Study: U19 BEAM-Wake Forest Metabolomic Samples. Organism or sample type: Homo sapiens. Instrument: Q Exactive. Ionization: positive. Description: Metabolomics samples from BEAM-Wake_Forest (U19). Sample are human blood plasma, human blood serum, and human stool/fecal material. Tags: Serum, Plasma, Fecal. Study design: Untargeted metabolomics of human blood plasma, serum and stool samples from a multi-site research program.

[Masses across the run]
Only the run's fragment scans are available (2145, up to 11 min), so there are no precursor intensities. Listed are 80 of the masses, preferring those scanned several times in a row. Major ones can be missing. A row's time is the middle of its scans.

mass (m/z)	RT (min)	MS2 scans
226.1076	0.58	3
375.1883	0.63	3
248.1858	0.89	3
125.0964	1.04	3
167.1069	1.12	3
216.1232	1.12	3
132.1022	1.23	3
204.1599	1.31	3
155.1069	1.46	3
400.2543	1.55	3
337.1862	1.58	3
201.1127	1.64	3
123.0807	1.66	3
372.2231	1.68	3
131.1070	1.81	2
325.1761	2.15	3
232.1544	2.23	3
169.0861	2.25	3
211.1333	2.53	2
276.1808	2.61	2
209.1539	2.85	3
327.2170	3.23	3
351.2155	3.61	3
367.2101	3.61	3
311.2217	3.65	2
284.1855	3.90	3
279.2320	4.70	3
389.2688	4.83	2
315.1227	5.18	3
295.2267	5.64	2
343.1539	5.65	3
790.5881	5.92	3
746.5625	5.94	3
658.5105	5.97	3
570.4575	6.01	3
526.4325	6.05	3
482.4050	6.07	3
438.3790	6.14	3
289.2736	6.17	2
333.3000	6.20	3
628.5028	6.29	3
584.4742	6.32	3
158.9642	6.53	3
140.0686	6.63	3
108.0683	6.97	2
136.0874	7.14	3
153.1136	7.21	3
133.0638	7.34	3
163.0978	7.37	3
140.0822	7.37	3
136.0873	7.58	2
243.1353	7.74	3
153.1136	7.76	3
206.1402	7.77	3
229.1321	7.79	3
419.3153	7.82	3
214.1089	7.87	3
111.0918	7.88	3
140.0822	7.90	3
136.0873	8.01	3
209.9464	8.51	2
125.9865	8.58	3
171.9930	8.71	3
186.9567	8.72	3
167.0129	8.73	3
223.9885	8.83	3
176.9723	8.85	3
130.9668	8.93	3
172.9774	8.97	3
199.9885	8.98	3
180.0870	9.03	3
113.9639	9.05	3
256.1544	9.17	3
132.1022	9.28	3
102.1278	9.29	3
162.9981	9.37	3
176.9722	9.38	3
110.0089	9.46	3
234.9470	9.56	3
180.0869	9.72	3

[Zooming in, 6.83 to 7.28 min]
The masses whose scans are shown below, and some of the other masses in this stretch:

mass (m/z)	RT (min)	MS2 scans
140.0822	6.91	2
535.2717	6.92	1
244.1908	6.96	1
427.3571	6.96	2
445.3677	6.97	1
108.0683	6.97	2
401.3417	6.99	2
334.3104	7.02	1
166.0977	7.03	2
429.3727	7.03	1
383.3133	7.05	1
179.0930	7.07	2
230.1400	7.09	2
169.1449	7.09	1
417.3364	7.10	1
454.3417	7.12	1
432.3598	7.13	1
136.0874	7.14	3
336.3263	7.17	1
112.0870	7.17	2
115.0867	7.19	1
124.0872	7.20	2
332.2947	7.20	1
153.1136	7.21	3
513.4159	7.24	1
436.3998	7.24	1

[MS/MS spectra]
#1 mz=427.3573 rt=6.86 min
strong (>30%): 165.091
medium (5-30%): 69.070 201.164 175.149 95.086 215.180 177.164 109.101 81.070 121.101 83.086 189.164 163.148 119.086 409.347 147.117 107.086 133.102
The ion is C29H47O2+. Confidence 0.99.
Annotated peaks: 69.070 = C5H9+; 81.070 = C6H9+; 83.086 = C6H11+; 95.086 = C7H11+; 107.086 = C8H11+; 109.101 = C8H13+; 119.086 = C9H11+; 121.101 = C9H13+; 133.102 = C10H13+; 147.117 = C11H15+; 163.148 = C12H19+; 165.091 = C10H13O2+; 175.149 = C13H19+; 177.164 = C13H21+; 189.164 = C14H21+; 201.164 = C15H21+; 215.180 = C16H23+; 409.347 = C29H45O+ (loss of H2O)

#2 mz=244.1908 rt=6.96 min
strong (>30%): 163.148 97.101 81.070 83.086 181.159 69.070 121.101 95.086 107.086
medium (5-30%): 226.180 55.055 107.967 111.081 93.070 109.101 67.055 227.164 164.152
Likely formula C13H25NO3 ([M+H]+, ion C13H26NO3+). Confidence 0.93.
Possible structures for C13H25NO3 [M+H]+ (probability): 13-amino-13-oxotridecanoic acid, NC(=O)CCCCCCCCCCCC(=O)O (in silico): 0.13; other: 0.87
Annotated peaks: 55.055 = C4H7+; 67.055 = C5H7+; 69.070 = C5H9+; 81.070 = C6H9+; 83.086 = C6H11+; 93.070 = C7H9+; 95.086 = C7H11+; 97.101 = C7H13+; 107.086 = C8H11+; 109.101 = C8H13+; 111.081 = C7H11O+; 121.101 = C9H13+; 163.148 = C12H19+; 181.159 = C12H21O+ (loss of CH5NO2); 226.180 = C13H24NO2+ (loss of H2O); 227.164 = C13H23O3+ (loss of NH3)

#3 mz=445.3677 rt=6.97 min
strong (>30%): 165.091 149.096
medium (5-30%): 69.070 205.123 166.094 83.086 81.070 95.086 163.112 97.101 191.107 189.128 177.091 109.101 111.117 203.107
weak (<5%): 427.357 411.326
The ion is C29H49O3+. Confidence 1.00. Class: Prenol lipids.
Annotated peaks: 69.070 = C5H9+; 81.070 = C6H9+; 83.086 = C6H11+; 95.086 = C7H11+; 97.101 = C7H13+; 109.101 = C8H13+; 111.117 = C8H15+; 149.096 = C10H13O+; 163.112 = C11H15O+; 165.091 = C10H13O2+; 177.091 = C11H13O2+; 189.128 = C13H17O+; 191.107 = C12H15O2+; 203.107 = C13H15O2+; 205.123 = C13H17O2+; 411.326 = C28H43O2+; 427.357 = C29H47O2+ (loss of H2O)

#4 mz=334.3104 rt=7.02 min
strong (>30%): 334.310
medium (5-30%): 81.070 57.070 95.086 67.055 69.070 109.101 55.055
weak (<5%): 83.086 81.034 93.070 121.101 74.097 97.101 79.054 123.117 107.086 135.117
The ion is C22H40NO+. Confidence 1.00. Class: Fatty Acyls.
Annotated peaks: 55.055 = C4H7+; 57.070 = C4H9+; 67.055 = C5H7+; 69.070 = C5H9+; 74.097 = C4H12N+; 79.054 = C6H7+; 81.034 = C5H5O+; 81.070 = C6H9+; 83.086 = C6H11+; 93.070 = C7H9+; 95.086 = C7H11+; 97.101 = C7H13+; 107.086 = C8H11+; 109.101 = C8H13+; 121.101 = C9H13+; 123.117 = C9H15+; 135.117 = C10H15+; 334.310 = C22H40NO+ precursor

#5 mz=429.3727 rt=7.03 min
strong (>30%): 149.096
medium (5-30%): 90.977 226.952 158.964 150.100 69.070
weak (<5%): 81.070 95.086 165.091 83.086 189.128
The ion is C29H49O2+. Confidence 0.92.
Possible structures for C29H48O2 [M+H]+ (probability): CC(=CCCC(C)CCCC1(C)CCc2c(C)c(O)c(C)c(C)c2O1)CCCC(C)C: 0.10; Cc1cc(C)c2c(c1C)OC(C)(CCCC(C)CCCC(C)CCCC1(C)CO1)CC2 (in silico): 0.03; other: 0.87
Annotated peaks: 69.070 = C5H9+; 81.070 = C6H9+; 149.096 = C10H13O+

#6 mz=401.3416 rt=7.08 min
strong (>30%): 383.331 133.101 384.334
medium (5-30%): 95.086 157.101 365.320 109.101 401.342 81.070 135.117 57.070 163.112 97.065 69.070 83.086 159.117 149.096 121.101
Likely formula C27H44O2 ([M+H]+, ion C27H45O2+). Confidence 0.95. Class: Steroids and steroid derivatives.
Possible structures for C27H44O2 [M+H]+ (probability): cholesta-5,7-dien-3beta,25-diol, CC(CCCC(C)(C)O)C1CCC2C3=CC=C4CC(O)CCC4(C)C3CCC21C: 0.05; alfacalcidol, C=C1C(=CC=C2CCCC3(C)C2CCC3C(C)CCCC(C)C)CC(O)CC1O: 0.04; CC(C)CCCC(C)C1CCC2C3=C(C(=O)CC21C)C1(C)CCC(O)CC1CC3: 0.04; other: 0.87
Annotated peaks: 57.070 = C4H9+; 69.070 = C5H9+; 81.070 = C6H9+; 83.086 = C6H11+; 95.086 = C7H11+; 97.065 = C6H9O+; 109.101 = C8H13+; 121.101 = C9H13+; 133.101 = C10H13+; 135.117 = C10H15+; 149.096 = C10H13O+; 157.101 = C12H13+; 159.117 = C12H15+; 163.112 = C11H15O+; 365.320 = C27H41+ (loss of 2 H2O); 383.331 = C27H43O+ (loss of H2O); 401.342 = C27H45O2+ precursor

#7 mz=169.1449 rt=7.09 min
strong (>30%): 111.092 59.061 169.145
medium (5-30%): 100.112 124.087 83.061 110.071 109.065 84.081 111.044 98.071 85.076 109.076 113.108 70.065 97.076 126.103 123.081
Likely formula C8H16N4 ([M+H]+, ion C8H17N4+). Confidence 0.81.
Annotated peaks: 59.061 = C2H7N2+; 70.065 = C4H8N+ (loss of C4H9N3); 83.061 = C4H7N2+ (loss of C4H10N2); 84.081 = C5H10N+ (loss of C3H7N3); 85.076 = C4H9N2+ (loss of C4H8N2); 97.076 = C5H9N2+ (loss of C3H8N2); 98.071 = C4H8N3+ (loss of C4H9N); 100.112 = C6H14N+ (loss of C2H3N3); 109.076 = C6H9N2+ (loss of C2H8N2); 110.071 = C5H8N3+ (loss of C3H9N); 111.092 = C6H11N2+ (loss of C2H6N2); 113.108 = C6H13N2+ (loss of C2H4N2); 124.087 = C6H10N3+ (loss of C2H7N); 126.103 = C6H12N3+ (loss of C2H5N); 169.145 = C8H17N4+ precursor

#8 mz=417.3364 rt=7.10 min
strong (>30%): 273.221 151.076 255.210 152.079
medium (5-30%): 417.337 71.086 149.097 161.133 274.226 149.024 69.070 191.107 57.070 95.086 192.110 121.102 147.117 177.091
Tigogenin, CC1CCC2(OC1)OC1CC3C4CCC5CC(O)CCC5(C)C4CCC3(C)C1C2C or a close isomer (C27H44O3, [M+H]+). Confidence 0.93.
Possible structures for C27H44O3 [M+H]+ (probability): Tigogenin, CC1CCC2(OC1)OC1CC3C4CCC5CC(O)CCC5(C)C4CCC3(C)C1C2C: 0.46; CC1CCC2(OC1)OC1CC3C4CCC5CCC(O)CC5(C)C4CCC3(C)C1C2C: 0.15; CC1CCC2(OC1)OC1CC3C4CCC5CCCCC5(C)C4CCC3(C)C1(O)C2C: 0.06; CC1=C(CCC(C)CO)OC2CC3C4CCC5CC(O)CCC5(C)C4CCC3(C)C12: 0.06; other: 0.27
Annotated peaks: 57.070 = C4H9+; 69.070 = C5H9+; 71.086 = C5H11+; 95.086 = C7H11+; 121.102 = C9H13+; 147.117 = C11H15+; 149.024 = C8H5O3+; 149.097 = C10H13O+; 151.076 = C9H11O2+; 161.133 = C12H17+; 177.091 = C11H13O2+; 191.107 = C12H15O2+; 255.210 = C19H27+; 273.221 = C19H29O+; 417.337 = C27H45O3+ precursor

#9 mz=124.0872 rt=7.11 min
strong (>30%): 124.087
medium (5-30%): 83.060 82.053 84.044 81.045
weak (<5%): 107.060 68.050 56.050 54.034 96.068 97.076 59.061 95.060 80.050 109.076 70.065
The ion is C6H10N3+. Confidence 1.00.
Annotated peaks: 54.034 = C3H4N+ (loss of C3H6N2); 56.050 = C3H6N+ (loss of C3H4N2); 59.061 = C2H7N2+ (loss of C4H3N); 68.050 = C4H6N+ (loss of C2H4N2); 80.050 = C5H6N+ (loss of CH4N2); 81.045 = C4H5N2+ (loss of C2H5N); 83.060 = C4H7N2+ (loss of C2H3N); 95.060 = C5H7N2+ (loss of CH3N); 97.076 = C5H9N2+ (loss of HCN); 107.060 = C6H7N2+ (loss of NH3); 124.087 = C6H10N3+ precursor

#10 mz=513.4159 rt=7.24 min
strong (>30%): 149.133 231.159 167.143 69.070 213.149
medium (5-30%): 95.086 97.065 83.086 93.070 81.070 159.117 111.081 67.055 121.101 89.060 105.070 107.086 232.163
Tentative composition C30H57O6+. Confidence 0.59.
Annotated peaks: 67.055 = C5H7+; 69.070 = C5H9+; 81.070 = C6H9+; 83.086 = C6H11+; 93.070 = C7H9+; 95.086 = C7H11+; 97.065 = C6H9O+; 105.070 = C8H9+; 107.086 = C8H11+; 111.081 = C7H11O+; 121.101 = C9H13+; 149.133 = C11H17+; 159.117 = C12H15+; 167.143 = C11H19O+; 213.149 = C12H21O3+; 231.159 = C12H23O4+

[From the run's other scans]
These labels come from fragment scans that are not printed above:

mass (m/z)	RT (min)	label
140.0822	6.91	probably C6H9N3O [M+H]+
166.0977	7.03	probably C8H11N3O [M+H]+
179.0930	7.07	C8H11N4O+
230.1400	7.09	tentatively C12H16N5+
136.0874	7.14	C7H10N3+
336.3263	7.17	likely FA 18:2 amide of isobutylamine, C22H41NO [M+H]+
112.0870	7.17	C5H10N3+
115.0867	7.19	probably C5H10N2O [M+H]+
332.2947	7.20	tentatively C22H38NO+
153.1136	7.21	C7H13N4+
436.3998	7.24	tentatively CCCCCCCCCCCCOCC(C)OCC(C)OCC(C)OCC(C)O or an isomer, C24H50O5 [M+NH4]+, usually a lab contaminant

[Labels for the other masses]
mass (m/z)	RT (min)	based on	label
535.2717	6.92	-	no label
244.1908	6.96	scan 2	probably C13H25NO3 [M+H]+
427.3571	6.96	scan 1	C29H47O2+
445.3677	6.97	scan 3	C29H49O3+
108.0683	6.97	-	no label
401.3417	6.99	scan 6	probably C27H44O2 [M+H]+
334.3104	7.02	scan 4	C22H40NO+
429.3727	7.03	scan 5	C29H49O2+
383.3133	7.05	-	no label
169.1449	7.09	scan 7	probably C8H16N4 [M+H]+
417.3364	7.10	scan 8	Tigogenin or an isomer, C27H44O3 [M+H]+
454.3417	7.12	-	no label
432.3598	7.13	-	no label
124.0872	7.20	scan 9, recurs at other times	C6H10N3+ (perhaps background, or a peak's tail)
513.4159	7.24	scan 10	tentatively C30H57O6+